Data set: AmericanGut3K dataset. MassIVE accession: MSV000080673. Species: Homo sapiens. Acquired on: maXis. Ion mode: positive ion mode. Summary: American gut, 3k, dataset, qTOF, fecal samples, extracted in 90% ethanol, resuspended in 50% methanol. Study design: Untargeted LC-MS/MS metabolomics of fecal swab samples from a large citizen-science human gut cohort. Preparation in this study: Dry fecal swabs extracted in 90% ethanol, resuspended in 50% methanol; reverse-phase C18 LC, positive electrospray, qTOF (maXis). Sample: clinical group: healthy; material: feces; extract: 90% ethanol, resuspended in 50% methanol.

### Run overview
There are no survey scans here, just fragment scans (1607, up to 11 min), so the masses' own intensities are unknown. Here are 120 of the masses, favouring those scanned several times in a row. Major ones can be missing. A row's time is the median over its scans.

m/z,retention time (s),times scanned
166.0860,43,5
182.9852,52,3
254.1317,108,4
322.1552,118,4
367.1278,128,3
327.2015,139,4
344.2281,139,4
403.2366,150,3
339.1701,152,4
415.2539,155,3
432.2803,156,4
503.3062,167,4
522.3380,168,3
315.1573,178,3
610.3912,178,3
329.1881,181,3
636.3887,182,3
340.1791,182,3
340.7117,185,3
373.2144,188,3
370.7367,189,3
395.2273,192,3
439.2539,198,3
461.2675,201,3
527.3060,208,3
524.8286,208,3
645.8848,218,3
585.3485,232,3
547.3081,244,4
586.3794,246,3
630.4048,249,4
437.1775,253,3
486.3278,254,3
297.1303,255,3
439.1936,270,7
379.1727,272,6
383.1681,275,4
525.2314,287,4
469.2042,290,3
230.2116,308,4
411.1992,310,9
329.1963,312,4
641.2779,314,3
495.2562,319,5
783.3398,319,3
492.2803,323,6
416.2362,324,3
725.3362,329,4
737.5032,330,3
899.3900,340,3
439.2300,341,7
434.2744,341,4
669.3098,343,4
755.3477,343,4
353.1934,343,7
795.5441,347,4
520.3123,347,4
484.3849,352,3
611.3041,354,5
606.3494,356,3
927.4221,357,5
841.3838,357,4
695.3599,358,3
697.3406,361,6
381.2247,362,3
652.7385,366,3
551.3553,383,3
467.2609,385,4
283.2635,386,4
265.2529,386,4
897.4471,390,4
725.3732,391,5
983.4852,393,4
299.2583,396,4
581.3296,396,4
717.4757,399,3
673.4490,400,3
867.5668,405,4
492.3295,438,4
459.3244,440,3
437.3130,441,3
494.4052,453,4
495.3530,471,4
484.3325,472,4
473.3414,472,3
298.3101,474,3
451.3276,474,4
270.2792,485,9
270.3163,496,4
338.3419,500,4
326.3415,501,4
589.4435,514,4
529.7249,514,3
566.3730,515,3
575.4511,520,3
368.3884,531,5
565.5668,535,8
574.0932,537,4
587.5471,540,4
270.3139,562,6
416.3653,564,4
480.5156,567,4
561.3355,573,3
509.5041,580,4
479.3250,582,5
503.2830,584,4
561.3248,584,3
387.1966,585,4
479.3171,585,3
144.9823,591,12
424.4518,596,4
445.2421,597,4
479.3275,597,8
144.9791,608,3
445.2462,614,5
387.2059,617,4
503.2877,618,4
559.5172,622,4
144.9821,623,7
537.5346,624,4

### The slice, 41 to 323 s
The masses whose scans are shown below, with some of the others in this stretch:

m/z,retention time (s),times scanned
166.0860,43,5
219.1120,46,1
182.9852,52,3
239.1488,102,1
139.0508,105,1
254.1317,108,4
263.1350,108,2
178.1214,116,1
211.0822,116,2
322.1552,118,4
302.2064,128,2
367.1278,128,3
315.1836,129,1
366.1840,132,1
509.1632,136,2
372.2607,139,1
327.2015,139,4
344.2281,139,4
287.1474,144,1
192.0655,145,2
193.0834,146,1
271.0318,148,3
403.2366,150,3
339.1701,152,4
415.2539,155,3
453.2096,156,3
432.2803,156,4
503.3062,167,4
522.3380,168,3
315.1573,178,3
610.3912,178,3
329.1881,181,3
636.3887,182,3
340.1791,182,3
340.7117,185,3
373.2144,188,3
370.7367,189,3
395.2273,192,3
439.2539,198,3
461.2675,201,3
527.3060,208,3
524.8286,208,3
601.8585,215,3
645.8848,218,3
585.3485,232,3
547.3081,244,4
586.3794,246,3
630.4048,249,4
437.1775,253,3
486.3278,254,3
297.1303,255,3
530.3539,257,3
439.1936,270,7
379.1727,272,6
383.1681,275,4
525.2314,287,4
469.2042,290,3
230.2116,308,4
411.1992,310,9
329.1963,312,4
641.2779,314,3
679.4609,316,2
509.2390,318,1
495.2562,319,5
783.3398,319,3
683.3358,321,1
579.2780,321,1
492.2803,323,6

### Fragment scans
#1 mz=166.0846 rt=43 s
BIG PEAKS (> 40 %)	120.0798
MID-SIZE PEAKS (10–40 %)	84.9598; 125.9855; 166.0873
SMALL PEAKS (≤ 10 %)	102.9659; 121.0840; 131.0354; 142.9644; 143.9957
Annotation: Losses from the precursor: CH2O2 to 120.0798. Fragments with one fitting formula: 120.0798 C8H10N+. Commonly read as 120.0798 (phenylalanine immonium), though other structures fit.

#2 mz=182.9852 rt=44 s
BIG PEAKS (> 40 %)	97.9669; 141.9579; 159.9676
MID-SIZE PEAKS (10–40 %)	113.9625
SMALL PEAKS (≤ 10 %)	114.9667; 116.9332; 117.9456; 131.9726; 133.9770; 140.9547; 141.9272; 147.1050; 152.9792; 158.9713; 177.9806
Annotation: Likely inorganic or metal-containing ion. Confidence 0.80.

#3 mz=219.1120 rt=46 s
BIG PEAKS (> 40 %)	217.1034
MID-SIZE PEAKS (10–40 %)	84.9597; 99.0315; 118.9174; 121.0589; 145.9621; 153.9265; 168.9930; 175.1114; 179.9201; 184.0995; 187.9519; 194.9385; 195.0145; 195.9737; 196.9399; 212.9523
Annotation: Ion formula probably C12H15N2O2+. This scan alone may not settle the call.

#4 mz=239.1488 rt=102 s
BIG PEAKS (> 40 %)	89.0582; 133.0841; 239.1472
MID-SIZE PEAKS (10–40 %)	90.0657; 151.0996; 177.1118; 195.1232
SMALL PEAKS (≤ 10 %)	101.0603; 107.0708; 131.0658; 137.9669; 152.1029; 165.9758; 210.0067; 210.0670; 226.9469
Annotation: Composition C10H23O6+; not identified further. This scan alone may not settle the call.

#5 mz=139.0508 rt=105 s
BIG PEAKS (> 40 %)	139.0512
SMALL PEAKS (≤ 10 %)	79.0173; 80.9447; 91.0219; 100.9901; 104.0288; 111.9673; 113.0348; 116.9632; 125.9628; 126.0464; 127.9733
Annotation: Ion formula probably C6H7N2O2+. This scan alone may not settle the call.

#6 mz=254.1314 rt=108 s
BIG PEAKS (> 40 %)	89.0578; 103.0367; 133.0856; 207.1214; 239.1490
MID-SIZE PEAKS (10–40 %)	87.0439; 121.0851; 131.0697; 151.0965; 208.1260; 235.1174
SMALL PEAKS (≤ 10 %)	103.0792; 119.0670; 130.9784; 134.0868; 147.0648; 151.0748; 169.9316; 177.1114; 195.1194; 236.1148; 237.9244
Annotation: No annotation.

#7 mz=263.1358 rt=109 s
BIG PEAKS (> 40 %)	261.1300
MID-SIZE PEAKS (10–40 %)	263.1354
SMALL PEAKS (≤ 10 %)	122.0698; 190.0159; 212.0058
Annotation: Ion formula probably C12H20N2NaO3+. This ion alone may not settle the call.

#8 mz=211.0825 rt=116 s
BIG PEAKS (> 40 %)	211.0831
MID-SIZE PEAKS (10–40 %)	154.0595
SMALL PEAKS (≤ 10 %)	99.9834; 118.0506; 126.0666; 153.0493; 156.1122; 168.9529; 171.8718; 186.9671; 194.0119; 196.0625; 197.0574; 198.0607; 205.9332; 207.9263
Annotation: Composition C8H11N4O3+; not identified further.

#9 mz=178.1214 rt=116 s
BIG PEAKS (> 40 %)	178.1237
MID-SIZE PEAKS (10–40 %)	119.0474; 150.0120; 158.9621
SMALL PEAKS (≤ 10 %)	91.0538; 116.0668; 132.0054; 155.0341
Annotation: Composition C11H16NO+; not identified further. This scan alone may not settle the call.

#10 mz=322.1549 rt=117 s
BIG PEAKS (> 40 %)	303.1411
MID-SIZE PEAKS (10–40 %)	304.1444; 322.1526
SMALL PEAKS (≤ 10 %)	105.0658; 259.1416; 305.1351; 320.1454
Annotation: Ion formula probably C19H20N3O2+. This scan alone may not settle the call.

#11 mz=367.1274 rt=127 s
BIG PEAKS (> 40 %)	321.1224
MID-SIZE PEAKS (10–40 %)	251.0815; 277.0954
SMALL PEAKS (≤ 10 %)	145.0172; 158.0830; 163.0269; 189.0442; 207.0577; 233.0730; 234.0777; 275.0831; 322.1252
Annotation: Likely formula C20H18N2O5 ([M+H]+, ion C20H19N2O5+). This scan alone may not settle the call. Confidence 0.72.
Annotated peaks:
251.0815 C15H11N2O2+
277.0954 C17H13N2O2+ (C3H6O3 lost)
321.1224 C19H17N2O3+ (CH2O2 lost)

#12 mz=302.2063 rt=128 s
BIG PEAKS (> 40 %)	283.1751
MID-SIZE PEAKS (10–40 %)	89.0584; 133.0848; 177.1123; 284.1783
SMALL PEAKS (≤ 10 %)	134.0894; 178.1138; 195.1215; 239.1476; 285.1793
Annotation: Likely magnesium adduct ion: MgC16H31O2Na+. Confidence 0.53.

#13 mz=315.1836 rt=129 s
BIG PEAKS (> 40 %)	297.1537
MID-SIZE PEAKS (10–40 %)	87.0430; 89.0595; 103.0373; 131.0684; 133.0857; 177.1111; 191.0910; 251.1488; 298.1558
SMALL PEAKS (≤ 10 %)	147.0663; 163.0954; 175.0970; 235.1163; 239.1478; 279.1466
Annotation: Likely magnesium adduct ion: MgC15H31O3S+. Confidence 0.50.

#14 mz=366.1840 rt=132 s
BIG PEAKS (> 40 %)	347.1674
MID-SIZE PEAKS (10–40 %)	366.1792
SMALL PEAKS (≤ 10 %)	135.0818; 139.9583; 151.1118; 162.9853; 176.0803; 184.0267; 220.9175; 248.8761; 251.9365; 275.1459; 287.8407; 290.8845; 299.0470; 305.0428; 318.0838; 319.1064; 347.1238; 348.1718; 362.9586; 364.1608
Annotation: Tentative formulas, best first: C18H28N3O3S+, score 0.19.

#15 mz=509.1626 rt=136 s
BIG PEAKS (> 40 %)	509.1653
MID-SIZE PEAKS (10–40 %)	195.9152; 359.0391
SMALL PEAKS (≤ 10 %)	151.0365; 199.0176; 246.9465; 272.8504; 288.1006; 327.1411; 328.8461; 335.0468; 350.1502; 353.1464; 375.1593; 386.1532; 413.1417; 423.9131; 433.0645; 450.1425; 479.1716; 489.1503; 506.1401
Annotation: Ion formula probably C22H30NaO12+. This scan alone may not settle the call.

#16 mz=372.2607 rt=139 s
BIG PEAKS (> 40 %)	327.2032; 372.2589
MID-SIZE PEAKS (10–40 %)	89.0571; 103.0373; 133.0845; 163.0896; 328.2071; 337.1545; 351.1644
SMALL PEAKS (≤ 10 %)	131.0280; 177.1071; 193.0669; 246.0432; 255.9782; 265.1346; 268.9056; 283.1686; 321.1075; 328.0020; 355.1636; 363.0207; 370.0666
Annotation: Losses from the precursor: C2H7N to 327.2032.

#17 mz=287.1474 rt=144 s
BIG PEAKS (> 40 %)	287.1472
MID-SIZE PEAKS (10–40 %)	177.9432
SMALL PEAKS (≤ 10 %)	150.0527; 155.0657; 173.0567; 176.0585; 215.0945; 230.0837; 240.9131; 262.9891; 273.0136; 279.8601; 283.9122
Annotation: Ion formula probably C12H24NaO6+. This ion alone may not settle the call.

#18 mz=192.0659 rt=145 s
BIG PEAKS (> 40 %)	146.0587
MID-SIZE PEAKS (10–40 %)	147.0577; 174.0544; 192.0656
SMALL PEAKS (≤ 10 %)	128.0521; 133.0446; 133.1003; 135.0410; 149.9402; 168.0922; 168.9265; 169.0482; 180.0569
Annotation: Composition C10H10NO3+; not identified further. This scan alone may not settle the call.

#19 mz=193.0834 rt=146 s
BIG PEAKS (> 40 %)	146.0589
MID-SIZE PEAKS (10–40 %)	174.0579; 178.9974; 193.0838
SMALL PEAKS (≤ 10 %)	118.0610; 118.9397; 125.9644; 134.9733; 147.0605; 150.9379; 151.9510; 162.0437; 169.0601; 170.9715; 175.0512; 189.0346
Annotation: Ion formula probably C9H14NaO3+. This ion alone may not settle the call. Some main peaks are unassigned, so the spectrum may be mixed.

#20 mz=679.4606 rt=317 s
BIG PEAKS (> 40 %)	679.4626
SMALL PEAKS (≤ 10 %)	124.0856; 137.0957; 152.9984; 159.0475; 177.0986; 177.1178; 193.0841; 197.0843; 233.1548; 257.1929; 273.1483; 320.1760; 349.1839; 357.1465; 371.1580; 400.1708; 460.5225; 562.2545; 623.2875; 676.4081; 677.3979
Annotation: Ion formula probably C33H68NaO12+. This ion alone may not settle the call.

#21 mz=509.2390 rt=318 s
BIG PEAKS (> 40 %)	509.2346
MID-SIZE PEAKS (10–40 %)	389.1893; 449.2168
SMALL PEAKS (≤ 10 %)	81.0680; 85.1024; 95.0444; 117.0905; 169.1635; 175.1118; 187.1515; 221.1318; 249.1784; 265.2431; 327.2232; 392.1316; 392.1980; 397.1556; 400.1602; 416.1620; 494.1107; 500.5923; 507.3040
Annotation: Ion formula probably C24H38NaO10+. This scan alone may not settle the call.

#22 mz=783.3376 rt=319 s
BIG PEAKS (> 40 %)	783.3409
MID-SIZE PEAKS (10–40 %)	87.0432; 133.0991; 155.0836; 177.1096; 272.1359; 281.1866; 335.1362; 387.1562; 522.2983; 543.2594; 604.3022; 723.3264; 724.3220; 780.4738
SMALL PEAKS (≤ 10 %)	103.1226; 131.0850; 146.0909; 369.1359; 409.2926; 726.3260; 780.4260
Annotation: Ion formula probably C36H56NaO17+. This scan alone may not settle the call. Confidence 0.81.
Annotated peaks:
87.0432 C4H7O2+
131.0850 C10H11+
272.1359 C15H21NaO3+•
281.1866 C18H26NaO+
369.1359 C12H26NaO11+
543.2594 C21H44NaO14+
724.3220 C34H53NaO15+•
783.3409 C36H56NaO17+ precursor

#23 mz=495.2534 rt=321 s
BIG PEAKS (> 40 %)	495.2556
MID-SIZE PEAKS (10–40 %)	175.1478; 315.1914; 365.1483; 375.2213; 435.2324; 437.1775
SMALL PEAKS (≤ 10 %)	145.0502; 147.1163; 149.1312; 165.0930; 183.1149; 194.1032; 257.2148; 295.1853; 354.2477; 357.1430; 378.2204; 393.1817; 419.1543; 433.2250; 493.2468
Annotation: Ion formula probably C24H40NaO9+. This scan alone may not settle the call.

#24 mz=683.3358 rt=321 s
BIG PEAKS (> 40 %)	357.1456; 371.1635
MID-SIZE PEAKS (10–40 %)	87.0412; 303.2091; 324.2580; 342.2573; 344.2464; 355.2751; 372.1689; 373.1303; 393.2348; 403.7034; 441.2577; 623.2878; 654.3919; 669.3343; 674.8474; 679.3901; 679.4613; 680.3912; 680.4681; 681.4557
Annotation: Not annotated.

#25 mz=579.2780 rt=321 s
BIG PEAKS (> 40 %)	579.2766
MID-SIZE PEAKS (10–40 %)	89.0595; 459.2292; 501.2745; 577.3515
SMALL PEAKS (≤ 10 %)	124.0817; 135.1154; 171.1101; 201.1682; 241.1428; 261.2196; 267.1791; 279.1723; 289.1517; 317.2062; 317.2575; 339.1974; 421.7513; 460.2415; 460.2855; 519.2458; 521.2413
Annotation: Ion formula probably C28H44NaO11+. This scan alone may not settle the call.

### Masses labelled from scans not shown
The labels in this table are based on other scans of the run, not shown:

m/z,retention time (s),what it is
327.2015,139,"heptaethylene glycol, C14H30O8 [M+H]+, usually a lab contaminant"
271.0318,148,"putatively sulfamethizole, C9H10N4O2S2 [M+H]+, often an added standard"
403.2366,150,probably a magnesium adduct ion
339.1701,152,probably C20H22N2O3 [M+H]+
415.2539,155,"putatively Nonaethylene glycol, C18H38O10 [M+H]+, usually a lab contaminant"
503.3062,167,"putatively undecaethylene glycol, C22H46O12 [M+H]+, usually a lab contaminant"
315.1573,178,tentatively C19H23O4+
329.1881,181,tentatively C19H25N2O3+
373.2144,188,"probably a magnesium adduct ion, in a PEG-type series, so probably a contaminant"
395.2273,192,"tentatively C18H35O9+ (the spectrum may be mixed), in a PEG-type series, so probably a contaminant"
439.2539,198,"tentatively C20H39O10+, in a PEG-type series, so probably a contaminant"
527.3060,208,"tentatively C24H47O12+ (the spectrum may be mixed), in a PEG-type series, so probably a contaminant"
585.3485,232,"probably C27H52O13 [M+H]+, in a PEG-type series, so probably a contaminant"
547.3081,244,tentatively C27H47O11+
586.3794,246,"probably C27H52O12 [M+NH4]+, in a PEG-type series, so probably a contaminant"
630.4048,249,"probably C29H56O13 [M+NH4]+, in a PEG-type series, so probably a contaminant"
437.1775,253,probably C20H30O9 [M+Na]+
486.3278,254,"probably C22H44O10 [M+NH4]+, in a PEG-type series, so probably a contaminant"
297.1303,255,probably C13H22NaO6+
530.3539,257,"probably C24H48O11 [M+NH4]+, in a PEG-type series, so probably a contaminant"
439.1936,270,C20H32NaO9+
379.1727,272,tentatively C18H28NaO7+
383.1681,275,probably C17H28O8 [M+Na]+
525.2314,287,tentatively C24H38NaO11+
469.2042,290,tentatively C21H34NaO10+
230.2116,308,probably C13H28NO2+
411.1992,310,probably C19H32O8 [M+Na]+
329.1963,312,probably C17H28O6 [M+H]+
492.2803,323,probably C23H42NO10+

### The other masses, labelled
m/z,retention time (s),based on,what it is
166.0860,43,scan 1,unknown
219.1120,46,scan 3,tentatively C12H15N2O2+
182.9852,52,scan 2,probably an inorganic or metal-containing ion
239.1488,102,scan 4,probably C10H23O6+
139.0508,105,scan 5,tentatively C6H7N2O2+
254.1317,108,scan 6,unknown
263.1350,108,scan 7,tentatively C12H20N2NaO3+
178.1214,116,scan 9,probably C11H16NO+
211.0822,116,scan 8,probably C8H11N4O3+
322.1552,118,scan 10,tentatively C19H20N3O2+
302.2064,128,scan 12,probably a magnesium adduct ion
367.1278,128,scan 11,probably C20H18N2O5 [M+H]+
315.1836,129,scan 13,probably a magnesium adduct ion
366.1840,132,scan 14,unknown
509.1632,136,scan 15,tentatively C22H30NaO12+
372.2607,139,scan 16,unknown
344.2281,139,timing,"probably [M+NH4]+ of the molecule that gives 327.2015 (heptaethylene glycol), usually a lab contaminant"
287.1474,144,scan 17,tentatively C12H24NaO6+
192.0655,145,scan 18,probably C10H10NO3+
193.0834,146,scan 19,tentatively C9H14NaO3+ (the spectrum may be mixed)
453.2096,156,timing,"probably [M+K]+ of the molecule that gives 415.2539 (putatively Nonaethylene glycol), usually a lab contaminant"
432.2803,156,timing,"probably [M+NH4]+ of the molecule that gives 415.2539 (putatively Nonaethylene glycol), usually a lab contaminant"
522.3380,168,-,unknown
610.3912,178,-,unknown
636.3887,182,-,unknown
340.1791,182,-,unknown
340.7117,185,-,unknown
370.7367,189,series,"likely a PEG-type polymer or detergent, one of a series 44.026 Da apart in neutral mass"
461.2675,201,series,"likely a PEG-type polymer or detergent, one of a series 44.026 Da apart in neutral mass"
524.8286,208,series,"likely a PEG-type polymer or detergent, one of a series 44.026 Da apart in neutral mass"
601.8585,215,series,"likely a PEG-type polymer or detergent, one of a series 44.026 Da apart in neutral mass"
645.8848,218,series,"likely a PEG-type polymer or detergent, one of a series 44.026 Da apart in neutral mass"
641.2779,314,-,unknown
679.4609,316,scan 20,tentatively C33H68NaO12+
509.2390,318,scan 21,tentatively C24H38NaO10+
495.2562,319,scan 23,tentatively C24H40NaO9+
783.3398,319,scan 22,tentatively C36H56NaO17+
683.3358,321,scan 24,unknown
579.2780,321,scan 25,tentatively C28H44NaO11+

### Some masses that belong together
- At 139 s, 2 masses probably come from one molecule, heptaethylene glycol (C14H30O8), usually a lab contaminant: 327.2015 [M+H]+ and 344.2281 [M+NH4]+.
- At 155 s, 3 masses probably come from one molecule, putatively Nonaethylene glycol (C18H38O10), usually a lab contaminant: 415.2539 [M+H]+, 432.2803 [M+NH4]+ and 453.2096 [M+K]+.